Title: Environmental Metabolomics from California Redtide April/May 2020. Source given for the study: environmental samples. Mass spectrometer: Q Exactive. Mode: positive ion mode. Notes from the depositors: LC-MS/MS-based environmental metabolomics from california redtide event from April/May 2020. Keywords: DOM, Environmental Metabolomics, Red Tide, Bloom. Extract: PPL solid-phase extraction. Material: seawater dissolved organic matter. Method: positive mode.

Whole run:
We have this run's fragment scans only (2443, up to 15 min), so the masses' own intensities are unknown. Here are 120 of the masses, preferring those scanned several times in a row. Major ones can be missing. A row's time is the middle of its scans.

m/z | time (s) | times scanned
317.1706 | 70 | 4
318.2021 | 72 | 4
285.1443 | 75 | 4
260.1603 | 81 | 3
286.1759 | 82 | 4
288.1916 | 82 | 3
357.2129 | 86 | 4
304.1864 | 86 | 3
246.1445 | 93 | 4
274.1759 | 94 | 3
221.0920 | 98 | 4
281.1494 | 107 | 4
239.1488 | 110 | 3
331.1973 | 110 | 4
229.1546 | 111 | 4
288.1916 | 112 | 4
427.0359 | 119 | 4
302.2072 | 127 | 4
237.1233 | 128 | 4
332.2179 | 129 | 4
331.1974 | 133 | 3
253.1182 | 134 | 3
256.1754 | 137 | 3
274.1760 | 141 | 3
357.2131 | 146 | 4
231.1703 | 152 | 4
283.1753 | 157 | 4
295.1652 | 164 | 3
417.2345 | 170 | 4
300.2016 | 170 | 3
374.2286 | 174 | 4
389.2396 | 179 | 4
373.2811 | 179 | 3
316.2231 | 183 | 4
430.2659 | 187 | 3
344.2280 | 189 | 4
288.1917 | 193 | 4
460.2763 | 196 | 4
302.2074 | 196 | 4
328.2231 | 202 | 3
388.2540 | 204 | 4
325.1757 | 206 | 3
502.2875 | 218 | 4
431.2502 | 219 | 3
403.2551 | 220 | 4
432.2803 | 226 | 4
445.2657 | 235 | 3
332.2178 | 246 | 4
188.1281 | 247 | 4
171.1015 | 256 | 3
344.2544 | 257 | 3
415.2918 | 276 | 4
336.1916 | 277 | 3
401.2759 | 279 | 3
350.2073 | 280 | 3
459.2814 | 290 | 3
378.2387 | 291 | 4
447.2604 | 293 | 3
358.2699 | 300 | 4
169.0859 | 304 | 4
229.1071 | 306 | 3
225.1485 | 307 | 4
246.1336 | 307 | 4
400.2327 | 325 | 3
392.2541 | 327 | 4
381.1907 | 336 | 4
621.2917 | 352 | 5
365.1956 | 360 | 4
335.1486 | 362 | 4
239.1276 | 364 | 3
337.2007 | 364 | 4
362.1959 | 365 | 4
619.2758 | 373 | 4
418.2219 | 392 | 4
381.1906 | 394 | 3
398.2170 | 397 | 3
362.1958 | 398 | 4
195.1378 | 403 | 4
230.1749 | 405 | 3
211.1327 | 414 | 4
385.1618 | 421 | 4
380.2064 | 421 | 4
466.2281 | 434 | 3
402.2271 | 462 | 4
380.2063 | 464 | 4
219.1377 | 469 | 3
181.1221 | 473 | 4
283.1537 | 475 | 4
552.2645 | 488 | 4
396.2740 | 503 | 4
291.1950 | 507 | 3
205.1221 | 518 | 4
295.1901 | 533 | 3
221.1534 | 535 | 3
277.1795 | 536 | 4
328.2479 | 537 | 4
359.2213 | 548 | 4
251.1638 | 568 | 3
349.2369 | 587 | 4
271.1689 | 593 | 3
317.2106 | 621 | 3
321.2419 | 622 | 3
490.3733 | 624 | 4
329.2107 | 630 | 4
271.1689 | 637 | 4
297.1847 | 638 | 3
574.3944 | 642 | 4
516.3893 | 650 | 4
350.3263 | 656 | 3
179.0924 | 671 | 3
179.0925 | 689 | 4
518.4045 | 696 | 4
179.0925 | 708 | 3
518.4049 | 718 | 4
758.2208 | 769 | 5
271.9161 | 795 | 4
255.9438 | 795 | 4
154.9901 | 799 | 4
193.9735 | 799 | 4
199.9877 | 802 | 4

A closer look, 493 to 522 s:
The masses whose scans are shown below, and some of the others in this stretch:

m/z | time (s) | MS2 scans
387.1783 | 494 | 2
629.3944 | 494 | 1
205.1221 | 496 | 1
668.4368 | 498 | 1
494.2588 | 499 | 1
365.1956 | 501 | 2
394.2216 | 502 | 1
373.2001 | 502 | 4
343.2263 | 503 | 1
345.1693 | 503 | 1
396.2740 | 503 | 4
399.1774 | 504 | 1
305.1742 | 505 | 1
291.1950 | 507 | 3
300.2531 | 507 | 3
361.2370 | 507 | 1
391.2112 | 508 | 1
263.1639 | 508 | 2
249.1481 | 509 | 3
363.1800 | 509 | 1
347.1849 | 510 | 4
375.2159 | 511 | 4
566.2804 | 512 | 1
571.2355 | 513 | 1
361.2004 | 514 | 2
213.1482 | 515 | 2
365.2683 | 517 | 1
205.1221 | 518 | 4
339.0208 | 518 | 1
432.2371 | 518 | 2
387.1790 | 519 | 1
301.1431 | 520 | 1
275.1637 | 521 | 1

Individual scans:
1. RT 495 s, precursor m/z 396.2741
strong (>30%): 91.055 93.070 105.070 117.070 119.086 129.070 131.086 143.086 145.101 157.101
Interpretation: Composition C22H38NO5+; not identified further.
Peak assignments:
  91.055 C7H7+
  93.070 C7H9+
  105.070 C8H9+
  117.070 C9H9+
  119.086 C9H11+
  129.070 C10H9+
  131.086 C10H11+
  143.086 C11H11+
  145.101 C11H13+
  157.101 C12H13+

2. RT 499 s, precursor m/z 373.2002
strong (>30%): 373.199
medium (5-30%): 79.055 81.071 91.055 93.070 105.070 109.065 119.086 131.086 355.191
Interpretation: Composition C22H29O5+; not identified further.
Peak assignments:
  79.055 C6H7+
  81.071 C6H9+
  91.055 C7H7+
  93.070 C7H9+
  105.070 C8H9+
  109.065 C7H9O+
  119.086 C9H11+
  131.086 C10H11+
  355.191 C22H27O4+
  373.199 precursor

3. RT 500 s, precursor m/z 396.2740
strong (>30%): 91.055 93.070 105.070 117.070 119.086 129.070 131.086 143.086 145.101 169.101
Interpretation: Composition C22H38NO5+; not identified further.
Peak assignments:
  91.055 C7H7+
  93.070 C7H9+
  105.070 C8H9+
  117.070 C9H9+
  119.086 C9H11+
  129.070 C10H9+
  131.086 C10H11+
  143.086 C11H11+
  145.101 C11H13+
  169.101 C13H13+

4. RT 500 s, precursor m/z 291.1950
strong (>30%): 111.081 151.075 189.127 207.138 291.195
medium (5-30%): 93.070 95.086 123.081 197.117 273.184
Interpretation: Composition C18H27O3+; not identified further.
Peak assignments:
  93.070 C7H9+
  95.086 C7H11+
  111.081 C7H11O+
  123.081 C8H11O+
  151.075 C9H11O2+
  189.127 C13H17O+
  197.117 C11H17O3+
  207.138 C13H19O2+
  273.184 C18H25O2+
  291.195 precursor

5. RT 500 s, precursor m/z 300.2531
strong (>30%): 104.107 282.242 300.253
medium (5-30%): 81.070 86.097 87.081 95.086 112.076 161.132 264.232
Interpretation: C17H34NO3+; most likely C17H33NO3 as [M+H]+. No structure assigned.
Peak assignments:
  81.070 C6H9+
  86.097 C5H12N+
  87.081 C5H11O+
  95.086 C7H11+
  104.107 C5H14NO+
  112.076 C6H10NO+
  161.132 C12H17+
  264.232 C17H30NO+
  282.242 C17H32NO2+
  300.253 precursor

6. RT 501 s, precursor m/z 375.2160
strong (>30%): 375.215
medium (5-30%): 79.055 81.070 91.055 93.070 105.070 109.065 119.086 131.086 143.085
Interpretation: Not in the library, but it fragments like Bufarenogin (CC12CCC(O)CC1CCC1C2C(=O)C(O)C2(C)C(c3ccc(=O)oc3)CCC12O) offset by -42.0106 = -C2H2O. So [M+H]+ of C22H30O5. The formula is firmer than the structure.
Peak assignments:
  79.055 C6H7+
  81.070 C6H9+
  91.055 C7H7+
  93.070 C7H9+
  105.070 C8H9+
  109.065 C7H9O+
  119.086 C9H11+
  131.086 C10H11+
  143.085 C11H11+
  375.215 precursor

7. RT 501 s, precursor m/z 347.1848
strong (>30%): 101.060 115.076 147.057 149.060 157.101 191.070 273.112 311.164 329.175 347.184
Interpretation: Composition C20H27O5+; not identified further.
Peak assignments:
  101.060 C5H9O2+
  115.076 C6H11O2+
  149.060 C9H9O2+
  157.101 C12H13+
  191.070 C11H11O3+
  273.112 C16H17O4+
  311.164 C20H23O3+
  329.175 C20H25O4+
  347.184 precursor

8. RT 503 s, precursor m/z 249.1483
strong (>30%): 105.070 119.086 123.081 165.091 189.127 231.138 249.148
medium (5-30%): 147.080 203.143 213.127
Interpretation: C15H21O3+; most likely C15H20O3 as [M+H]+. No structure assigned.
Peak assignments:
  105.070 C8H9+
  119.086 C9H11+
  123.081 C8H11O+
  147.080 C10H11O+
  165.091 C10H13O2+
  189.127 C13H17O+
  203.143 C14H19O+
  213.127 C15H17O+
  231.138 C15H19O2+
  249.148 precursor

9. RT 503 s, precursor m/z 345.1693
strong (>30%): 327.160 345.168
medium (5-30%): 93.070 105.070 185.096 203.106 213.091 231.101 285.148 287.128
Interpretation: Composition C20H25O5+; not identified further.
Peak assignments:
  93.070 C7H9+
  105.070 C8H9+
  185.096 C13H13O+
  203.106 C13H15O2+
  213.091 C14H13O2+
  231.101 C14H15O3+
  285.148 C18H21O3+
  287.128 C17H19O4+
  327.160 C20H23O4+
  345.168 precursor

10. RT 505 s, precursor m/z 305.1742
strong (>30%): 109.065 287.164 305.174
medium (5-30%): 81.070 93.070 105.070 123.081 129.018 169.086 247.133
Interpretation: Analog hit: Dihydroartemisinin | CC1CCC2C(C)C(O)OC3OC4(C)CCC1C32OO4 | [M+H-2H2O]+ | delta +56.0262 | +C3H4O. Ion formula C18H25O4+. Treat the relationship as a lead only.
Peak assignments:
  81.070 C6H9+
  93.070 C7H9+
  105.070 C8H9+
  109.065 C7H9O+
  123.081 C8H11O+
  247.133 C15H19O3+
  287.164 C18H23O3+
  305.174 precursor

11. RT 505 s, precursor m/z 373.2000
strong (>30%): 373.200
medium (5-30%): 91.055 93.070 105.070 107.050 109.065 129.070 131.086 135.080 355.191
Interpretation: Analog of Canrenoic acid (CC12CCC(=O)C=C1C=CC1C2CCC2(C)C1CCC2(O)CCC(=O)O); mass difference +13.9793, +O -H2. Likely C22H28O5, observed as [M+H]+. The link is tentative.
Peak assignments:
  91.055 C7H7+
  93.070 C7H9+
  105.070 C8H9+
  107.050 C7H7O+
  109.065 C7H9O+
  129.070 C10H9+
  131.086 C10H11+
  135.080 C9H11O+
  373.200 precursor

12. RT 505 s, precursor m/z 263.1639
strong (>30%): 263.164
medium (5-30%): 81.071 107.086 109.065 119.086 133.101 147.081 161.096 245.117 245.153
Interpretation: Composition C16H23O3+; not identified further.
Peak assignments:
  81.071 C6H9+
  107.086 C8H11+
  109.065 C7H9O+
  119.086 C9H11+
  133.101 C10H13+
  147.081 C10H11O+
  161.096 C11H13O+
  245.153 C16H21O2+
  263.164 precursor

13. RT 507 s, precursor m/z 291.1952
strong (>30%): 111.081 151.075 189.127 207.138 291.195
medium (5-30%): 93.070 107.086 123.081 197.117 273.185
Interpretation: Composition C18H27O3+; not identified further.
Peak assignments:
  93.070 C7H9+
  107.086 C8H11+
  111.081 C7H11O+
  123.081 C8H11O+
  151.075 C9H11O2+
  189.127 C13H17O+
  197.117 C11H17O3+
  207.138 C13H19O2+
  273.185 C18H25O2+
  291.195 precursor

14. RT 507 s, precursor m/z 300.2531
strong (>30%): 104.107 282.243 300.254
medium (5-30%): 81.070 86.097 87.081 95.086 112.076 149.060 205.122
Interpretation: C17H34NO3+; most likely C17H33NO3 as [M+H]+. No structure assigned.
Peak assignments:
  81.070 C6H9+
  86.097 C5H12N+
  87.081 C5H11O+
  95.086 C7H11+
  104.107 C5H14NO+
  112.076 C6H10NO+
  282.243 C17H32NO2+
  300.254 precursor

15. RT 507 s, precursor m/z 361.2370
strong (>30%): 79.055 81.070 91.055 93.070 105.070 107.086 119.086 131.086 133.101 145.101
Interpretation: Composition C22H33O4+; not identified further.
Peak assignments:
  79.055 C6H7+
  81.070 C6H9+
  91.055 C7H7+
  93.070 C7H9+
  105.070 C8H9+
  107.086 C8H11+
  119.086 C9H11+
  131.086 C10H11+
  133.101 C10H13+
  145.101 C11H13+

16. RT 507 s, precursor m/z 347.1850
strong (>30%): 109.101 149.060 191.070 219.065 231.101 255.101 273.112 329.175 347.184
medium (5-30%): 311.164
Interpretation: Composition C20H27O5+; not identified further.
Peak assignments:
  109.101 C8H13+
  149.060 C9H9O2+
  191.070 C11H11O3+
  219.065 C12H11O4+
  231.101 C14H15O3+
  273.112 C16H17O4+
  311.164 C20H23O3+
  329.175 C20H25O4+
  347.184 precursor

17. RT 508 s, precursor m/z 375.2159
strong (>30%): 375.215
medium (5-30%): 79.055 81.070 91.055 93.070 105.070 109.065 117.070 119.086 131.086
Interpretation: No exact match. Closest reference: Bufarenogin, CC12CCC(O)CC1CCC1C2C(=O)C(O)C2(C)C(c3ccc(=O)oc3)CCC12O ([M+H]+ 417.2272), shifted by -42.0106 (-C2H2O). That gives C22H30O5 ([M+H]+). Treat the relationship as a lead only.
Peak assignments:
  79.055 C6H7+
  81.070 C6H9+
  91.055 C7H7+
  93.070 C7H9+
  105.070 C8H9+
  109.065 C7H9O+
  117.070 C9H9+
  119.086 C9H11+
  131.086 C10H11+
  375.215 precursor

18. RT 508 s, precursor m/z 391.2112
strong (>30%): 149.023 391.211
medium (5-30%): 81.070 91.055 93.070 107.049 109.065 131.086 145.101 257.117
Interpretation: Composition C22H31O6+; not identified further. Another ion of the same compound would help confirm this.
Peak assignments:
  81.070 C6H9+
  91.055 C7H7+
  93.070 C7H9+
  107.049 C7H7O+
  109.065 C7H9O+
  131.086 C10H11+
  145.101 C11H13+
  149.023 C8H5O3+
  257.117 C16H17O3+
  391.211 precursor

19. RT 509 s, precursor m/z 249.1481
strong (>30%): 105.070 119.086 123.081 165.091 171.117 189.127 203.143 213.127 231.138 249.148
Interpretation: Composition C15H21O3+; not identified further.
Peak assignments:
  105.070 C8H9+
  119.086 C9H11+
  123.081 C8H11O+
  165.091 C10H13O2+
  171.117 C13H15+
  189.127 C13H17O+
  203.143 C14H19O+
  213.127 C15H17O+
  231.138 C15H19O2+
  249.148 precursor

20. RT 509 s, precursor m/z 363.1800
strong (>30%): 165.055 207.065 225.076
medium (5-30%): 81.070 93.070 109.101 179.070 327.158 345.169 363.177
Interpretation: C20H27O6+; most likely C20H26O6 as [M+H]+. No structure assigned.
Peak assignments:
  81.070 C6H9+
  93.070 C7H9+
  109.101 C8H13+
  165.055 C9H9O3+
  179.070 C10H11O3+
  207.065 C11H11O4+
  225.076 C11H13O5+
  345.169 C20H25O5+
  363.177 precursor

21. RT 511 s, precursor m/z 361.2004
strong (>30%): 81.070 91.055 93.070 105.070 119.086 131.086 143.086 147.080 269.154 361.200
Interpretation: Composition C21H29O5+; not identified further.
Peak assignments:
  81.070 C6H9+
  91.055 C7H7+
  93.070 C7H9+
  105.070 C8H9+
  119.086 C9H11+
  131.086 C10H11+
  143.086 C11H11+
  147.080 C10H11O+
  269.154 C18H21O2+
  361.200 precursor

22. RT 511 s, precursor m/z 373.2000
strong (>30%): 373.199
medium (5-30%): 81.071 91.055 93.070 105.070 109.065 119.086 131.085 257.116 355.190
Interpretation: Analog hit: Canrenoic acid | CC12CCC(=O)C=C1C=CC1C2CCC2(C)C1CCC2(O)CCC(=O)O | [M+H]+ | delta +13.9793 | +O -H2. Formula C22H28O5, [M+H]+. The scaffold is a hypothesis.
Peak assignments:
  81.071 C6H9+
  91.055 C7H7+
  93.070 C7H9+
  105.070 C8H9+
  109.065 C7H9O+
  119.086 C9H11+
  131.085 C10H11+
  373.199 precursor

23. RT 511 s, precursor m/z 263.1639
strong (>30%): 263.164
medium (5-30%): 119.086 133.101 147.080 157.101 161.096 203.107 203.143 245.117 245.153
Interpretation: Composition C16H23O3+; not identified further.
Peak assignments:
  119.086 C9H11+
  133.101 C10H13+
  147.080 C10H11O+
  157.101 C12H13+
  161.096 C11H13O+
  203.107 C13H15O2+
  203.143 C14H19O+
  245.153 C16H21O2+
  263.164 precursor

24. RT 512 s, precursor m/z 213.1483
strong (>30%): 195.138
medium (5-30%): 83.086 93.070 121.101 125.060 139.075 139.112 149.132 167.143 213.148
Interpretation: C12H21O3+; most likely C12H20O3 as [M+H]+. No structure assigned.
Peak assignments:
  83.086 C6H11+
  93.070 C7H9+
  121.101 C9H13+
  125.060 C7H9O2+
  139.075 C8H11O2+
  139.112 C9H15O+
  149.132 C11H17+
  167.143 C11H19O+
  195.138 C12H19O2+
  213.148 precursor

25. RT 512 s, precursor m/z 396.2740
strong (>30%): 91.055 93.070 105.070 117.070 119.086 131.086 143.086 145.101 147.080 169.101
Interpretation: Composition C22H38NO5+; not identified further.
Peak assignments:
  91.055 C7H7+
  93.070 C7H9+
  105.070 C8H9+
  117.070 C9H9+
  119.086 C9H11+
  131.086 C10H11+
  143.086 C11H11+
  145.101 C11H13+
  147.080 C10H11O+
  169.101 C13H13+

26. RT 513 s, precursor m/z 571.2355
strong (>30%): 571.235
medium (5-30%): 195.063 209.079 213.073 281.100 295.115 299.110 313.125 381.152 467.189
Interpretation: C25H40NaO13+; most likely C25H40O13 as [M+Na]+. No structure assigned.
Peak assignments:
  195.063 C8H12NaO4+
  209.079 C9H14NaO4+
  213.073 C8H14NaO5+
  281.100 C12H18NaO6+
  295.115 C13H20NaO6+
  299.110 C12H20NaO7+
  313.125 C13H22NaO7+
  381.152 C17H26NaO8+
  467.189 C21H32NaO10+
  571.235 precursor
Structure candidates for C25H40O13 [M+Na]+, most likely first:
  COC(=O)CC(C)OC(=O)CC(C)OC(=O)CC(C)OC(=O)CC(C)OC(=O)CC(C)OC(=O)CC(C)O (in silico): 0.08
  CCC(O)C(=O)OC(CC)C(=O)OC(CC)C(=O)OC(CC)C(=O)OC(CC)C(=O)OC(CC)C(=O)OC: 0.05
  other: 0.87

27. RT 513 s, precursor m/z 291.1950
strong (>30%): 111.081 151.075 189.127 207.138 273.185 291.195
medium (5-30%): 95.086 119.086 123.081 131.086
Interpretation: Composition C18H27O3+; not identified further.
Peak assignments:
  95.086 C7H11+
  111.081 C7H11O+
  119.086 C9H11+
  123.081 C8H11O+
  131.086 C10H11+
  151.075 C9H11O2+
  189.127 C13H17O+
  207.138 C13H19O2+
  273.185 C18H25O2+
  291.195 precursor

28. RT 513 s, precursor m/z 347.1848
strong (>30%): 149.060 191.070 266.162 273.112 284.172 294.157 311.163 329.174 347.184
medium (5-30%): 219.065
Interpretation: Composition C20H27O5+; not identified further.
Peak assignments:
  149.060 C9H9O2+
  191.070 C11H11O3+
  219.065 C12H11O4+
  273.112 C16H17O4+
  329.174 C20H25O4+
  347.184 precursor

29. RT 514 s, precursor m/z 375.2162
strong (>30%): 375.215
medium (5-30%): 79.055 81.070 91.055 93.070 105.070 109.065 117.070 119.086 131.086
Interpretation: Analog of Bufarenogin (CC12CCC(O)CC1CCC1C2C(=O)C(O)C2(C)C(c3ccc(=O)oc3)CCC12O); mass difference -42.0106, -C2H2O. Formula C22H30O5, [M+H]+. The link is tentative.
Peak assignments:
  79.055 C6H7+
  81.070 C6H9+
  91.055 C7H7+
  93.070 C7H9+
  105.070 C8H9+
  109.065 C7H9O+
  117.070 C9H9+
  119.086 C9H11+
  131.086 C10H11+
  375.215 precursor

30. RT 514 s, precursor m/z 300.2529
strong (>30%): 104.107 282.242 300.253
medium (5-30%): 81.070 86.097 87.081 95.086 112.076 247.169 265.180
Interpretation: C17H34NO3+; most likely C17H33NO3 as [M+H]+. No structure assigned.
Peak assignments:
  81.070 C6H9+
  86.097 C5H12N+
  87.081 C5H11O+
  95.086 C7H11+
  104.107 C5H14NO+
  112.076 C6H10NO+
  282.242 C17H32NO2+
  300.253 precursor

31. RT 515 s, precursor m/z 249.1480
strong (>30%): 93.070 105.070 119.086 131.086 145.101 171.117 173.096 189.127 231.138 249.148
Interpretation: C15H21O3+; most likely C15H20O3 as [M+H]+. No structure assigned.
Peak assignments:
  93.070 C7H9+
  105.070 C8H9+
  119.086 C9H11+
  131.086 C10H11+
  145.101 C11H13+
  171.117 C13H15+
  173.096 C12H13O+
  189.127 C13H17O+
  231.138 C15H19O2+
  249.148 precursor

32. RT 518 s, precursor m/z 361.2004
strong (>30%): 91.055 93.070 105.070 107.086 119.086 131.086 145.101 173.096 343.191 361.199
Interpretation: Composition C21H29O5+; not identified further.
Peak assignments:
  91.055 C7H7+
  93.070 C7H9+
  105.070 C8H9+
  107.086 C8H11+
  119.086 C9H11+
  131.086 C10H11+
  145.101 C11H13+
  173.096 C12H13O+
  343.191 C21H27O4+
  361.199 precursor

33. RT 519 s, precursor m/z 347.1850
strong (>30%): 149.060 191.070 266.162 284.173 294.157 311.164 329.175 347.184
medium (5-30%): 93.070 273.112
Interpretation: Composition C20H27O5+; not identified further.
Peak assignments:
  93.070 C7H9+
  149.060 C9H9O2+
  191.070 C11H11O3+
  273.112 C16H17O4+
  311.164 C20H23O3+
  329.175 C20H25O4+
  347.184 precursor

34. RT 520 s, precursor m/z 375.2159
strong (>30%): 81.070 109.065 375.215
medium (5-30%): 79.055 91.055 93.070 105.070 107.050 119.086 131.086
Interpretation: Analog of Bufarenogin (CC12CCC(O)CC1CCC1C2C(=O)C(O)C2(C)C(c3ccc(=O)oc3)CCC12O); mass difference -42.0106, -C2H2O. So [M+H]+ of C22H30O5. The scaffold is a hypothesis.
Peak assignments:
  79.055 C6H7+
  81.070 C6H9+
  91.055 C7H7+
  93.070 C7H9+
  105.070 C8H9+
  107.050 C7H7O+
  109.065 C7H9O+
  119.086 C9H11+
  131.086 C10H11+
  375.215 precursor

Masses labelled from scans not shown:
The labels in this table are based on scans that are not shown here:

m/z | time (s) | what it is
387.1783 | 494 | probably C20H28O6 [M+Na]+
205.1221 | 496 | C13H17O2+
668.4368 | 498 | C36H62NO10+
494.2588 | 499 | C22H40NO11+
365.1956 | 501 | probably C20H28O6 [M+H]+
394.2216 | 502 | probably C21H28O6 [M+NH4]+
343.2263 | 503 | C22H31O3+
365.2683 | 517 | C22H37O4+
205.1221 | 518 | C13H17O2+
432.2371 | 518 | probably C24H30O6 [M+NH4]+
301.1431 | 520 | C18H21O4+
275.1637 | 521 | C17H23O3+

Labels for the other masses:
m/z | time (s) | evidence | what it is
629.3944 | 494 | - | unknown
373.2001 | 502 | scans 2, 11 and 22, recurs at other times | probably C22H28O5 [M+H]+ (perhaps background, or a peak's tail)
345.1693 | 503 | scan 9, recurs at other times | C20H25O5+ (perhaps background, or a peak's tail)
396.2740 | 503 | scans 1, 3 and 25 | C22H38NO5+
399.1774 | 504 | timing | probably [M+Na]+ of the molecule that gives 394.2216 (C21H28O6)
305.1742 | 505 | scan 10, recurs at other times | C18H25O4+ (perhaps background, or a peak's tail)
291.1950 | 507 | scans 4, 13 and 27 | C18H27O3+
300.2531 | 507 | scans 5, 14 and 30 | probably C17H33NO3 [M+H]+
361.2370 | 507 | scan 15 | C22H33O4+
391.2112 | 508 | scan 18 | probably C22H31O6+
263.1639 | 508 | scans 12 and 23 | C16H23O3+
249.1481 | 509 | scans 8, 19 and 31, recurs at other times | probably C15H20O3 [M+H]+ (perhaps background, or a peak's tail)
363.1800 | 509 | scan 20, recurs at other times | probably C20H26O6 [M+H]+ (perhaps background, or a peak's tail)
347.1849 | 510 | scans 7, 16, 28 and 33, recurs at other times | C20H27O5+ (perhaps background, or a peak's tail)
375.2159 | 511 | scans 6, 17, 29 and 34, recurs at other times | probably C22H30O5 [M+H]+ (perhaps background, or a peak's tail)
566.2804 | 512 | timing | probably [M+NH4]+ of the molecule that gives 571.2355 (C25H40O13)
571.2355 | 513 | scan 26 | probably C25H40O13 [M+Na]+
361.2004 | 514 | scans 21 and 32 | C21H29O5+
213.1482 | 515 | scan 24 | probably C12H20O3 [M+H]+
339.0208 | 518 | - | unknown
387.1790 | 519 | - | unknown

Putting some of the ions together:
- At 502 s, 2 masses probably come from one molecule, C21H28O6: 394.2216 [M+NH4]+ and 399.1774 [M+Na]+.
- At 513 s, 2 masses probably come from one molecule, C25H40O13: 571.2355 [M+Na]+ and 566.2804 [M+NH4]+.